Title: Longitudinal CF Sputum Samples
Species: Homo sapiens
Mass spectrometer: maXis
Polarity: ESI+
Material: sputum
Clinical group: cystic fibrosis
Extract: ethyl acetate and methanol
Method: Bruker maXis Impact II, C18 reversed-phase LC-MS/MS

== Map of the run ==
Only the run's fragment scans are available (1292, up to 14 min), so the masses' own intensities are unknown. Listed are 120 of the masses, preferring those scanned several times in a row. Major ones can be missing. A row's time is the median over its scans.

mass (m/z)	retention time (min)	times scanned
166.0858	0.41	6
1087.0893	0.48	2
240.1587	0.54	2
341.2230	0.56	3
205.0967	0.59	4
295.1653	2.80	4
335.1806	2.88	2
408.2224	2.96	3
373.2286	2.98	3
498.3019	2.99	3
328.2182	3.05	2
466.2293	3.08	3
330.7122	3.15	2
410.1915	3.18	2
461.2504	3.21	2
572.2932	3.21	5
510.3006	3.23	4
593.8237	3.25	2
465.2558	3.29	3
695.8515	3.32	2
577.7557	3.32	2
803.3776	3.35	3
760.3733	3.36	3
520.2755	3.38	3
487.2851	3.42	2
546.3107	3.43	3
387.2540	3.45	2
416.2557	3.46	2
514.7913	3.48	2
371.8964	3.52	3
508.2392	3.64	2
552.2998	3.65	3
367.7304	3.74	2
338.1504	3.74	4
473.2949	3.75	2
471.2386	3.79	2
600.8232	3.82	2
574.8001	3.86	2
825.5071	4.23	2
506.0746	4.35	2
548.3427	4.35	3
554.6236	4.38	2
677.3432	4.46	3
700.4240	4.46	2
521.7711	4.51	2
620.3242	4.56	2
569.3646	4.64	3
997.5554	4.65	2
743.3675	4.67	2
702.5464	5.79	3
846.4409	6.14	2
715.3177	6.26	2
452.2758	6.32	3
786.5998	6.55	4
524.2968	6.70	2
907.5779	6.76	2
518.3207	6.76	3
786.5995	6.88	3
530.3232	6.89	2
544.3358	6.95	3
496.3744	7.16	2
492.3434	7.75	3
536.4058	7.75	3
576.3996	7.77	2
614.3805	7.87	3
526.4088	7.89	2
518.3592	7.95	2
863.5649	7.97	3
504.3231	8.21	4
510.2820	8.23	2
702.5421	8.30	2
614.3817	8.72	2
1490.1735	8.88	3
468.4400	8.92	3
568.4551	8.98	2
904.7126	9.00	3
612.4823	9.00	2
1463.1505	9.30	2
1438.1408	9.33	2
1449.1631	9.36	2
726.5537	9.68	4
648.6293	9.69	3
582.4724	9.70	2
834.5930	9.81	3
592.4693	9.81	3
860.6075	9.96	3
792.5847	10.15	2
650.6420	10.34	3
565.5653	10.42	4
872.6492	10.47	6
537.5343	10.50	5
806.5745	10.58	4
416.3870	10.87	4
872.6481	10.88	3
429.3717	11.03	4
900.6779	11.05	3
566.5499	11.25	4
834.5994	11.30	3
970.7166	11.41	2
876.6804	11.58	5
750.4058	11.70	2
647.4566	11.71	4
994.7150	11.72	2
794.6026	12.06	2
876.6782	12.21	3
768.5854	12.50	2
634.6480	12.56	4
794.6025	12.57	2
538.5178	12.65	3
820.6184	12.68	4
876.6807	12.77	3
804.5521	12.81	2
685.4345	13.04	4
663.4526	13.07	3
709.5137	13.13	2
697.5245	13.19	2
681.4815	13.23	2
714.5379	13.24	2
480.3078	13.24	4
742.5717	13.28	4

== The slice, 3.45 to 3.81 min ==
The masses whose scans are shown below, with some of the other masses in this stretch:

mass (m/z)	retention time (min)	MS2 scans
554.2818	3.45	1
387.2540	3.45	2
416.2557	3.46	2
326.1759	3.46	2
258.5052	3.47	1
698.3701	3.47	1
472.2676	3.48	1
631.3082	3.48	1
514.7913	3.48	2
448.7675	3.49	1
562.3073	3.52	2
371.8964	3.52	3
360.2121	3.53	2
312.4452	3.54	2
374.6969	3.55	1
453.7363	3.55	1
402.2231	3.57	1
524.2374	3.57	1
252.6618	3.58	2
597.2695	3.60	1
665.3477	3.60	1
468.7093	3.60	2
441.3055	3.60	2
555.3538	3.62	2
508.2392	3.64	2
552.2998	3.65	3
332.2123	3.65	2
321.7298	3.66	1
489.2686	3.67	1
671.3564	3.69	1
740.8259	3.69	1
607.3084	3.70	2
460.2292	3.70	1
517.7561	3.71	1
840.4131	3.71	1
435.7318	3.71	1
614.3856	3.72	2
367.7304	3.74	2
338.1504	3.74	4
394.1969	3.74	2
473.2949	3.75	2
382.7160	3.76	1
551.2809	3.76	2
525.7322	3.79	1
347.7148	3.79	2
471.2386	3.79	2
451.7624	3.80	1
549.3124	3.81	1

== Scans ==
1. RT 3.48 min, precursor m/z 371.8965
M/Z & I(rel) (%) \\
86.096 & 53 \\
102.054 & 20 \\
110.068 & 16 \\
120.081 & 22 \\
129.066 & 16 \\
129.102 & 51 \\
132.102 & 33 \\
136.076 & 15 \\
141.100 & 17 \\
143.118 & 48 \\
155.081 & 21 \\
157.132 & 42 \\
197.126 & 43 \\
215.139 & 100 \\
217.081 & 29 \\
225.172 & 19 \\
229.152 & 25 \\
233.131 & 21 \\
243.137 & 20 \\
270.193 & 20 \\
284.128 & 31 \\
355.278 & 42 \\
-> By mass alone: 155.081 C7H11N2O2+, 143.118 C7H15N2O+, 129.066 C5H9N2O2+, 102.054 C4H8NO2+, 86.096 C5H12N+. Often a marker: 86.096 (leucine or isoleucine immonium); isomers are possible.

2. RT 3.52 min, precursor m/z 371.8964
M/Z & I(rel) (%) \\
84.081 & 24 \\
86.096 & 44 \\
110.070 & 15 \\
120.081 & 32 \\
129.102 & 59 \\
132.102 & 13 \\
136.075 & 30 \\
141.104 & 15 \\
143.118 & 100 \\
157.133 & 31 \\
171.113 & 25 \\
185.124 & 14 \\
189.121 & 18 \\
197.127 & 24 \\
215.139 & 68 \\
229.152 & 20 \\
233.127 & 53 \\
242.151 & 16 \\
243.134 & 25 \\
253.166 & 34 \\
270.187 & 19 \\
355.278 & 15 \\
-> By mass alone: 171.113 C8H15N2O2+, 157.133 C8H17N2O+, 143.118 C7H15N2O+, 136.075 C8H10NO+, 129.102 C6H13N2O+, 110.070 C5H8N3+, 86.096 C5H12N+, 84.081 C5H10N+. Often a marker: 136.075 (tyrosine immonium), 110.070 (histidine immonium), 86.096 (leucine or isoleucine immonium); isomers are possible.

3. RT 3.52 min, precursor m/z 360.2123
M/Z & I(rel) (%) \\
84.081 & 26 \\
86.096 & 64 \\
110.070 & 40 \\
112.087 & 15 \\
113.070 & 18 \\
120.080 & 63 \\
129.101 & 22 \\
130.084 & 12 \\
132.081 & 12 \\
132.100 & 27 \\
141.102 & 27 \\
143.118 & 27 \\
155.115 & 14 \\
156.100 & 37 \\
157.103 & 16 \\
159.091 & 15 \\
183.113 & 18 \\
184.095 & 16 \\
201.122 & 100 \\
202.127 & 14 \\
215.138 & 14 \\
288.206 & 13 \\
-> Ion formula probably C16H30N3O6+. This scan alone may not settle the call.
Peak formulas, by exact mass: 84.081 C5H10N+ | 86.096 C5H12N+ | 112.087 C5H10N3+ | 113.070 C5H9N2O+ | 120.080 C8H10N+ | 129.101 C6H13N2O+ | 132.081 C9H10N+ | 141.102 C7H13N2O+ | 143.118 C7H15N2O+ | 159.091 C10H11N2+ | 183.113 C9H15N2O2+ | 184.095 C9H14NO3+ | 215.138 C10H19N2O3+
Structure candidates for C16H29N3O6 [M+H]+, most likely first: Asp-Ile-Leu, CCC(C)C(NC(=O)C(N)CC(=O)O)C(=O)NC(CC(C)C)C(=O)O (0.10) | Asp-Ile-Ile, CCC(C)C(NC(=O)C(NC(=O)C(N)CC(=O)O)C(C)CC)C(=O)O (0.08) | Asp-Leu-Leu, CC(C)CC(NC(=O)C(CC(C)C)NC(=O)C(N)CC(=O)O)C(=O)O (0.07) | Leu-Asp-Leu, CC(C)CC(N)C(=O)NC(CC(=O)O)C(=O)NC(CC(C)C)C(=O)O (0.06) | Leu-Glu-Val, CC(C)CC(N)C(=O)NC(CCC(=O)O)C(=O)NC(C(=O)O)C(C)C (0.04) | not listed (0.65)

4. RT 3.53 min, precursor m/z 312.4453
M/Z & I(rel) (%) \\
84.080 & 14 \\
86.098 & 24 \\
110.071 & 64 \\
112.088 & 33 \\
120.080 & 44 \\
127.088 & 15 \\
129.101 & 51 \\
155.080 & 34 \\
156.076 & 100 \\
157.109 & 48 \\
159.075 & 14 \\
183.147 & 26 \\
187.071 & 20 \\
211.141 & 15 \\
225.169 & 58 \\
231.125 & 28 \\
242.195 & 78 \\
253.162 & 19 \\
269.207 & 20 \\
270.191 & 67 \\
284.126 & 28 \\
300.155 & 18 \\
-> By mass alone: 110.071 C5H8N3+, 84.080 C5H10N+. Often a marker: 110.071 (histidine immonium); isomers are possible.

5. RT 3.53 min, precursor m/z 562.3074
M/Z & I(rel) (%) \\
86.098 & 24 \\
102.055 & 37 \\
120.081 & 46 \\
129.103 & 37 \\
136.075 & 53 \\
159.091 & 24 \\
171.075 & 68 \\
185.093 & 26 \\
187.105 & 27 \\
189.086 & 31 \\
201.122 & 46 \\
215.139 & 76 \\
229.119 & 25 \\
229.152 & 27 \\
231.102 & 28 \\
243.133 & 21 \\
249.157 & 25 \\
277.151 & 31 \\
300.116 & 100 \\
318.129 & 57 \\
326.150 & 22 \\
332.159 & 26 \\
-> Ion formula probably C24H44N5O10+.
Peak formulas, by exact mass: 102.055 C4H8NO2+ | 120.081 C8H10N+ | 136.075 C8H10NO+ | 159.091 C10H11N2+ | 171.075 C7H11N2O3+ | 189.086 C7H13N2O4+ | 201.122 C9H17N2O3+ | 215.139 C10H19N2O3+ | 243.133 C11H19N2O4+ | 249.157 C12H19N5O+• | 318.129 C12H20N3O7+

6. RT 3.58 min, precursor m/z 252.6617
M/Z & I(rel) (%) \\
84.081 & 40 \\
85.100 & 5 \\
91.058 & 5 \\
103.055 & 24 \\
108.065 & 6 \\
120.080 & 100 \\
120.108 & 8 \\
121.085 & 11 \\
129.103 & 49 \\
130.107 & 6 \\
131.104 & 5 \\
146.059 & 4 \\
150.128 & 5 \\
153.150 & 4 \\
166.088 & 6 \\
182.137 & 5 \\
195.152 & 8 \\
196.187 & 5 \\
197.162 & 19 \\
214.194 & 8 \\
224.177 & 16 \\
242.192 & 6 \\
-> No annotation.

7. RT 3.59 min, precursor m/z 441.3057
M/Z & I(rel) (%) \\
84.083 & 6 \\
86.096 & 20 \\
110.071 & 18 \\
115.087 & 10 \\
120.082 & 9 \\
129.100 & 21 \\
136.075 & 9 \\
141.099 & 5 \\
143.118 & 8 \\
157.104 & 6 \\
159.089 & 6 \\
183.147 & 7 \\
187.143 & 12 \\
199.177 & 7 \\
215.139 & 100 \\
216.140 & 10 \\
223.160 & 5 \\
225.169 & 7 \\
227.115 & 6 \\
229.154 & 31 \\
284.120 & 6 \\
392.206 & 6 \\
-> C22H41N4O5+; most likely C22H40N4O5 as [M+H]+. No structure assigned. This scan alone may not settle the call.
Peak formulas, by exact mass: 86.096 C5H12N+ | 110.071 C5H8N3+ | 115.087 C5H11N2O+ | 136.075 C8H10NO+ | 143.118 C7H15N2O+ | 187.143 C9H19N2O2+ | 215.139 C10H19N2O3+ | 229.154 C11H21N2O3+

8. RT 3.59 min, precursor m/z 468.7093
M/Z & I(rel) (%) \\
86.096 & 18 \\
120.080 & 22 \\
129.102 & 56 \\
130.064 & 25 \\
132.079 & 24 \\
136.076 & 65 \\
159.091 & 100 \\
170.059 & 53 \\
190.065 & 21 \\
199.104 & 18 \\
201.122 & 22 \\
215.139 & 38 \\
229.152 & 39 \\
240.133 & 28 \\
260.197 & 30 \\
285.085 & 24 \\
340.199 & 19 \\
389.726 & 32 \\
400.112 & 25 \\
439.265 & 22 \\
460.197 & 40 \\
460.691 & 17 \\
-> By mass alone: 159.091 C10H11N2+, 136.076 C8H10NO+, 130.064 C9H8N+, 129.102 C6H13N2O+, 120.080 C8H10N+, 86.096 C5H12N+. Often a marker: 159.091 (tryptophan immonium), 136.076 (tyrosine immonium), 130.064 (indole methylene); isomers are possible.

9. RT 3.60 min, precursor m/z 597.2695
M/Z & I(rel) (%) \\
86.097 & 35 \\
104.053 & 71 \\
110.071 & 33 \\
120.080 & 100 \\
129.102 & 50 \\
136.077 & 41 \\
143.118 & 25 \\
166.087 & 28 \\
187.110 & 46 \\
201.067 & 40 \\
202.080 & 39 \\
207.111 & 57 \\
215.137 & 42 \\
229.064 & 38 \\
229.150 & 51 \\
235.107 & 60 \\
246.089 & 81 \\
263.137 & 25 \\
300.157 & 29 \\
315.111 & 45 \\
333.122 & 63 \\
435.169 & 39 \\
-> By mass alone: 129.102 C6H13N2O+, 120.080 C8H10N+, 110.071 C5H8N3+. Often a marker: 120.080 (phenylalanine immonium), 110.071 (histidine immonium); isomers are possible.

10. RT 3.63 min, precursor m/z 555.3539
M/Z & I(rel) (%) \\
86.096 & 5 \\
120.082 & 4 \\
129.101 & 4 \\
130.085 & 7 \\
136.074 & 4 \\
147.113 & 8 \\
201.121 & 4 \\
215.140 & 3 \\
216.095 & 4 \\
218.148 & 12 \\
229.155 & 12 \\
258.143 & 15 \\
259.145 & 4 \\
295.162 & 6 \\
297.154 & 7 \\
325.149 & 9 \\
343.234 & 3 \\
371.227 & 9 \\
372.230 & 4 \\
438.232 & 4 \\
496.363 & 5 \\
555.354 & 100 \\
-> By mass alone: 147.113 C6H15N2O2+, 86.096 C5H12N+. Often a marker: 86.096 (leucine or isoleucine immonium); isomers are possible.

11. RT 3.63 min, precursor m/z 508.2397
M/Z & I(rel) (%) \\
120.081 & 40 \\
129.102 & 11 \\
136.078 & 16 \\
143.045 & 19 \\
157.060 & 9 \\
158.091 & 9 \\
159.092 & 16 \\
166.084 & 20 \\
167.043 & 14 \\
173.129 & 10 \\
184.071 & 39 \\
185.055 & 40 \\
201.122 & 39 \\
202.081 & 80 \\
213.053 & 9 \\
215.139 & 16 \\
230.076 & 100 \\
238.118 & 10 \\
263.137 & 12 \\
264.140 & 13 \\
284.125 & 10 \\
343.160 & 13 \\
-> By mass alone: 158.091 C6H12N3O2+, 157.060 C6H9N2O3+, 143.045 C5H7N2O3+, 129.102 C6H13N2O+.

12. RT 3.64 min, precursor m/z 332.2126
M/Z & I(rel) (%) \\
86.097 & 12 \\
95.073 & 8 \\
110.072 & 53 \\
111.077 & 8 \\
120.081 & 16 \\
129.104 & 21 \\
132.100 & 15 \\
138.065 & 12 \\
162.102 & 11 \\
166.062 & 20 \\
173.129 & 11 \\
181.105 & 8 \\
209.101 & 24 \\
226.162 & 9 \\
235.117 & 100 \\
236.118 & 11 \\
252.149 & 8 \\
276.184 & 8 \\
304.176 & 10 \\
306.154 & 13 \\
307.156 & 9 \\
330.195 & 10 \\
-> By mass alone: 162.102 C9H12N3+.

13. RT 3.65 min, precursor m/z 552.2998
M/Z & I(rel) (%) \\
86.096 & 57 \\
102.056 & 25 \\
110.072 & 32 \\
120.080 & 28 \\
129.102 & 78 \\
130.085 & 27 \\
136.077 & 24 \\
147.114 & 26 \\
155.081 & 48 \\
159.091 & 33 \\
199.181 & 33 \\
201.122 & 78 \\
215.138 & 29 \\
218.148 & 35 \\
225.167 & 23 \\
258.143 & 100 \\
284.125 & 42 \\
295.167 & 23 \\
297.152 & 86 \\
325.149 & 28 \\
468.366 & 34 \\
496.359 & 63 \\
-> Ion formula probably C26H42N5O8+.
Peak formulas, by exact mass: 86.096 C5H12N+ | 102.056 C4H8NO2+ | 110.072 C5H8N3+ | 120.080 C8H10N+ | 129.102 C6H13N2O+ | 130.085 C6H12NO2+ | 155.081 C7H11N2O2+ | 159.091 C10H11N2+ | 199.181 C11H23N2O+ | 201.122 C9H17N2O3+ | 215.138 C10H19N2O3+ | 295.167 C20H23O2+ | 325.149 C14H21N4O5+

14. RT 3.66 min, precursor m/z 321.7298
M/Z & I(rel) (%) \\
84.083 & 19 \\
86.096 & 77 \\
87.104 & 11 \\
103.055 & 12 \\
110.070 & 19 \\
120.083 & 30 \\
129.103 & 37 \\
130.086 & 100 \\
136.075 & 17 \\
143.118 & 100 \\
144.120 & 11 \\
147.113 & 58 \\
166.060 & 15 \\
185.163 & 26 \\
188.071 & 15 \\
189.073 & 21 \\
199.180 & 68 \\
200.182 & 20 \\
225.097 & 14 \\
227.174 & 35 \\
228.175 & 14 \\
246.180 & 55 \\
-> By mass alone: 86.096 C5H12N+. Often a marker: 86.096 (leucine or isoleucine immonium); isomers are possible.

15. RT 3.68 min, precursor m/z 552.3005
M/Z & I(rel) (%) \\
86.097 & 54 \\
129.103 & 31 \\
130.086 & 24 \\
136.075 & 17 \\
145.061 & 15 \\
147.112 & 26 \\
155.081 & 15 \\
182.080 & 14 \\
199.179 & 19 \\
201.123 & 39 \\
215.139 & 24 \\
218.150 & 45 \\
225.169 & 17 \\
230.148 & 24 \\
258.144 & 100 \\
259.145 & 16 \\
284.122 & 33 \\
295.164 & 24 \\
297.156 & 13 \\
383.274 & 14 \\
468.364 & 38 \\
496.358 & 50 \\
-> Ion formula probably C26H42N5O8+.
Peak formulas, by exact mass: 86.097 C5H12N+ | 129.103 C6H13N2O+ | 130.086 C6H12NO2+ | 136.075 C8H10NO+ | 145.061 C5H9N2O3+ | 147.112 C6H15N2O2+ | 155.081 C7H11N2O2+ | 182.080 C9H12NO3+ | 201.123 C9H17N2O3+ | 215.139 C10H19N2O3+ | 258.144 C11H20N3O4+ | 284.122 C12H18N3O5+ | 295.164 C15H23N2O4+

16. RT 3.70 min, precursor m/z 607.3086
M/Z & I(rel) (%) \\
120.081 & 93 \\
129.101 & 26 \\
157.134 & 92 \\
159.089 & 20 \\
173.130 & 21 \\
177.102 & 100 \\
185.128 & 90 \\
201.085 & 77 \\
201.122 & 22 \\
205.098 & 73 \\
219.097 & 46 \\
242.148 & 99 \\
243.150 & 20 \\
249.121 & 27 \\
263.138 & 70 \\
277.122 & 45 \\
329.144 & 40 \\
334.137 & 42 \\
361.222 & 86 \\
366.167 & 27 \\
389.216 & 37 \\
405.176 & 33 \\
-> C28H43N6O9+; most likely C28H42N6O9 as [M+H]+. No structure assigned.
Peak formulas, by exact mass: 120.081 C8H10N+ | 129.101 C6H13N2O+ | 157.134 C8H17N2O+ | 177.102 C10H13N2O+ | 185.128 C9H17N2O2+ | 201.085 C6H11N5O3+• | 201.122 C9H17N2O3+ | 219.097 C8H15N2O5+ | 242.148 C9H18N6O2+• | 249.121 C11H15N5O2+• | 263.138 C14H19N2O3+ | 277.122 C19H17O2+ | 329.144 C13H21N4O6+ | 405.176 C19H25N4O6+
Structure candidates for C28H42N6O9 [M+H]+, most likely first: CC(C)CC(NC(=O)C(C)N)C(=O)NCC(=O)NC(Cc1ccccc1)C(=O)NC(CCC(=O)O)C(=O)NC(C)C(=O)O (in silico) (0.11) | not listed (0.89)

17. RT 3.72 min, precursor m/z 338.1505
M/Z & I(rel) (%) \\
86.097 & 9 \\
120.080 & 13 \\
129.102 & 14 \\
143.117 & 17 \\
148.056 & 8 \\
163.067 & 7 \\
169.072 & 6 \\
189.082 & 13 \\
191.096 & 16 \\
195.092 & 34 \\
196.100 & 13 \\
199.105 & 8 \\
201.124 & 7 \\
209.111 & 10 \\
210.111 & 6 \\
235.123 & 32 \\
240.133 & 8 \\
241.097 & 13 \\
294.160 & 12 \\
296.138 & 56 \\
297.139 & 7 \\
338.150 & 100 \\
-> C16H21FN3O4+; most likely C16H20FN3O4 as [M+H]+. No structure assigned.
Peak formulas, by exact mass: 120.080 C8H10N+ | 129.102 C6H13N2O+ | 143.117 C7H15N2O+ | 148.056 C9H7FN+ | 169.072 C8H11NO3+• | 189.082 C11H10FN2+ | 191.096 C11H12FN2+ | 195.092 C10H12FN2O+ | 196.100 C10H13FN2O+• | 210.111 C11H16NO3+ | 235.123 C13H16FN2O+ | 240.133 C11H18N3O3+ loss of C5H3FO | 294.160 C15H21FN3O2+ loss of CO2 | 296.138 C14H19FN3O3+ loss of C2H2O | 338.150 C16H21FN3O4+ precursor

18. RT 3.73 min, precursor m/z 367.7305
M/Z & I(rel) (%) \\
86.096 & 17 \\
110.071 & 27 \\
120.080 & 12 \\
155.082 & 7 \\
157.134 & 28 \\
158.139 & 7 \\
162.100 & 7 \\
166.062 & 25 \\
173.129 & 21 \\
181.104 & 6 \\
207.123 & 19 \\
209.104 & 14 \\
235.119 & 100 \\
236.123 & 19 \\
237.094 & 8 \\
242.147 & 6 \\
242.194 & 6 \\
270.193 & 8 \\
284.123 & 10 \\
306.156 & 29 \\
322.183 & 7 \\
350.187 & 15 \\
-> By mass alone: 120.080 C8H10N+, 110.071 C5H8N3+, 86.096 C5H12N+. Often a marker: 110.071 (histidine immonium), 86.096 (leucine or isoleucine immonium); isomers are possible.

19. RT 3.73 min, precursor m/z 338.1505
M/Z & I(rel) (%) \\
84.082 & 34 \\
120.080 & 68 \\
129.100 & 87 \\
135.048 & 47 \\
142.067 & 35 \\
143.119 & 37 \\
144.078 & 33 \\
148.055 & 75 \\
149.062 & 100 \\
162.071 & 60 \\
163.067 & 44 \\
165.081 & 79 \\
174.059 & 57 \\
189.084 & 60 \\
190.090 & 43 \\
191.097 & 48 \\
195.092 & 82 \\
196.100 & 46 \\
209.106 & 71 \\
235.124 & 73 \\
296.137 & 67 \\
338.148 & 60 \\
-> By mass alone: 120.080 C8H10N+. Often a marker: 120.080 (phenylalanine immonium); isomers are possible.

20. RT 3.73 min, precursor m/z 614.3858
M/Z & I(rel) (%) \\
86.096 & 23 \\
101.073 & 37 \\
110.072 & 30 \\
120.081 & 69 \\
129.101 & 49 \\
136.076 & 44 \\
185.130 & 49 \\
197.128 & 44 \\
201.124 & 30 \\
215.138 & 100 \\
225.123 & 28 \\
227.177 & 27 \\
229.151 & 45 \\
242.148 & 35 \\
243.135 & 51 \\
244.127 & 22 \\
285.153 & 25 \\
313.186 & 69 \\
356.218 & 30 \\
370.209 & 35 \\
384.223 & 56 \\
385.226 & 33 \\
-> C28H52N7O8+; most likely C28H51N7O8 as [M+H]+. No structure assigned. Class: Carboxylic acids and derivatives. This scan alone may not settle the call.
Peak formulas, by exact mass: 86.096 C5H12N+ | 136.076 C8H10NO+ | 197.128 C10H17N2O2+ | 215.138 C10H19N2O3+ | 225.123 C11H17N2O3+ | 242.148 C9H18N6O2+• | 243.135 C12H15N6+ | 244.127 C8H16N6O3+• | 285.153 C11H25O8+ | 313.186 C14H25N4O4+ | 356.218 C19H32O6+• | 370.209 C18H30N2O6+• | 384.223 C17H30N5O5+

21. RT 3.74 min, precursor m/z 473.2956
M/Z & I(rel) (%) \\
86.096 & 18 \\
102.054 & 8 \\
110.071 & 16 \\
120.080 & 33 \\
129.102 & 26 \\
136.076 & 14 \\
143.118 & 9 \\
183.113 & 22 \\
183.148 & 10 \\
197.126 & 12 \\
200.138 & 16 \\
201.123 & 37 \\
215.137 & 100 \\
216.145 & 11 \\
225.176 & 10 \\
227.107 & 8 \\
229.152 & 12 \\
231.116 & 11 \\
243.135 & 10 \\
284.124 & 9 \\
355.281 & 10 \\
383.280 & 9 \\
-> C22H41N4O7+; most likely C22H40N4O7 as [M+H]+. No structure assigned. This scan alone may not settle the call.
Peak formulas, by exact mass: 86.096 C5H12N+ | 102.054 C4H8NO2+ | 110.071 C5H8N3+ | 120.080 C8H10N+ | 129.102 C6H13N2O+ | 136.076 C8H10NO+ | 143.118 C7H15N2O+ | 183.148 C10H19N2O+ | 200.138 C9H18N3O2+ | 201.123 C9H17N2O3+ | 215.137 C10H19N2O3+ | 231.116 C18H15+

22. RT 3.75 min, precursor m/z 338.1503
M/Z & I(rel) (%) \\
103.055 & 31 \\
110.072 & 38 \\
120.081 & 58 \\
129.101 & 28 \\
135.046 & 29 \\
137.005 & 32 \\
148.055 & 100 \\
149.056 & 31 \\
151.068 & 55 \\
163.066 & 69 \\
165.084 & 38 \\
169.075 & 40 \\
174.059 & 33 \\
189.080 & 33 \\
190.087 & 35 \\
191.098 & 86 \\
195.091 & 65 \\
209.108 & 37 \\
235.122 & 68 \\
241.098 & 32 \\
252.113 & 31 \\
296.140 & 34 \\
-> C16H21FN3O4+; most likely C16H20FN3O4 as [M+H]+. No structure assigned. Class: Oxazinanes.
Peak formulas, by exact mass: 129.101 C6H13N2O+ | 148.055 C9H7FN+ | 163.066 C9H8FN2+ | 169.075 C11H9N2+ | 174.059 C10H7FN2+• | 190.087 C8H13FNO3+ | 191.098 C11H12FN2+ | 195.091 C13H11N2+ | 209.108 C11H14FN2O+ | 241.098 C11H14FN2O3+ loss of C5H7NO | 252.113 C12H15FN3O2+ loss of C4H6O2 | 296.140 C14H19FN3O3+ loss of C2H2O

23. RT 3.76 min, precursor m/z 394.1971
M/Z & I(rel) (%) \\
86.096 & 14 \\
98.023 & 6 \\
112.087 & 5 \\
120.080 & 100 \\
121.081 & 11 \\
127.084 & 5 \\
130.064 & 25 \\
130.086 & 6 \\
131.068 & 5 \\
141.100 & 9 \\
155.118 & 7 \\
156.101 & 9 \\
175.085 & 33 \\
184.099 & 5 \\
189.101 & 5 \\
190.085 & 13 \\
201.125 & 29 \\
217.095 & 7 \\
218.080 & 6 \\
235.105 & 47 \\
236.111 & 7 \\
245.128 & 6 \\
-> C19H28N3O6+; most likely C19H27N3O6 as [M+H]+. No structure assigned.
Peak formulas, by exact mass: 86.096 C5H12N+ | 98.023 C4H4NO2+ | 112.087 C5H10N3+ | 120.080 C8H10N+ | 130.064 C9H8N+ | 130.086 C6H12NO2+ | 155.118 C8H15N2O+ | 156.101 C8H14NO2+ | 189.101 C11H13N2O+ | 190.085 C11H12NO2+ | 201.125 C12H15N3+• | 218.080 C12H12NO3+ | 245.128 C14H17N2O2+
Structure candidates for C19H27N3O6 [M+H]+, most likely first: Asp-Phe-Ile, CCC(C)C(NC(=O)C(Cc1ccccc1)NC(=O)C(N)CC(=O)O)C(=O)O (0.08) | Asp-Phe-Leu, CC(C)CC(NC(=O)C(Cc1ccccc1)NC(=O)C(N)CC(=O)O)C(=O)O (0.06) | not listed (0.86)

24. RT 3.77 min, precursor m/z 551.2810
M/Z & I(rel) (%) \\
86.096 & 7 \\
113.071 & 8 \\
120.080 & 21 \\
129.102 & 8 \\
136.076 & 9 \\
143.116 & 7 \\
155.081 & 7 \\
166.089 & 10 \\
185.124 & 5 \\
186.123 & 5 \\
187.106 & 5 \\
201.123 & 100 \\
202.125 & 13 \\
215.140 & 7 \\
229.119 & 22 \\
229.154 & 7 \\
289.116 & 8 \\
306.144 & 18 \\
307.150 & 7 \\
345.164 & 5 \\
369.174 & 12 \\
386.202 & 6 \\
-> C25H39N6O8+; most likely C25H38N6O8 as [M+H]+. No structure assigned.
Peak formulas, by exact mass: 86.096 C5H12N+ | 113.071 C5H9N2O+ | 120.080 C8H10N+ | 129.102 C6H13N2O+ | 136.076 C8H10NO+ | 155.081 C7H11N2O2+ | 186.123 C8H16N3O2+ | 187.106 C8H15N2O3+ | 201.123 C9H17N2O3+ | 229.119 C11H13N6+ | 229.154 C11H21N2O3+ | 306.144 C15H20N3O4+ | 345.164 C15H25N2O7+ | 386.202 C16H28N5O6+

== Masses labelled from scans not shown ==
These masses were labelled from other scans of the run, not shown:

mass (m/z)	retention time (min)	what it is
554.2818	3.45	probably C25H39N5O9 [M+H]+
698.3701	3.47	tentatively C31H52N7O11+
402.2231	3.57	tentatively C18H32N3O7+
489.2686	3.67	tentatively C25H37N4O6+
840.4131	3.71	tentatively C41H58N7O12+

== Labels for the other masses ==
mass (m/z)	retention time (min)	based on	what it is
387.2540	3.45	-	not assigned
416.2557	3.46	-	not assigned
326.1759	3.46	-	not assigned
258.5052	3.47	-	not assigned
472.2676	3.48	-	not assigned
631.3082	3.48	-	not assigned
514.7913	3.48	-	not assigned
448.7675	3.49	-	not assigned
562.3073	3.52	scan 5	tentatively C24H44N5O10+
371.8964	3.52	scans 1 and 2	not assigned
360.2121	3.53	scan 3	tentatively C16H30N3O6+
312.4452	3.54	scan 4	not assigned
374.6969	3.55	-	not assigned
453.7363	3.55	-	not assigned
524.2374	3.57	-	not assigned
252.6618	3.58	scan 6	not assigned
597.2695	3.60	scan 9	not assigned
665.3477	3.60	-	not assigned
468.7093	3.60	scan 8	not assigned
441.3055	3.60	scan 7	probably C22H40N4O5 [M+H]+
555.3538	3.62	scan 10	not assigned
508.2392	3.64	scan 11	not assigned
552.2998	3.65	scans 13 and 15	tentatively C26H42N5O8+
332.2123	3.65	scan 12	not assigned
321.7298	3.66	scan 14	not assigned
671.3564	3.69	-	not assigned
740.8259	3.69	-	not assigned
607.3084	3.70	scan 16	probably C28H42N6O9 [M+H]+
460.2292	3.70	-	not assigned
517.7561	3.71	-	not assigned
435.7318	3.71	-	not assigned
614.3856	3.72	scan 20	probably C28H51N7O8 [M+H]+
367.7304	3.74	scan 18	not assigned
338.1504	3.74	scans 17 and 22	probably C16H20FN3O4 [M+H]+
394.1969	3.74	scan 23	probably C19H27N3O6 [M+H]+
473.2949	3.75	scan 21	probably C22H40N4O7 [M+H]+
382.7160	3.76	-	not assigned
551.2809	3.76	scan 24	probably C25H38N6O8 [M+H]+
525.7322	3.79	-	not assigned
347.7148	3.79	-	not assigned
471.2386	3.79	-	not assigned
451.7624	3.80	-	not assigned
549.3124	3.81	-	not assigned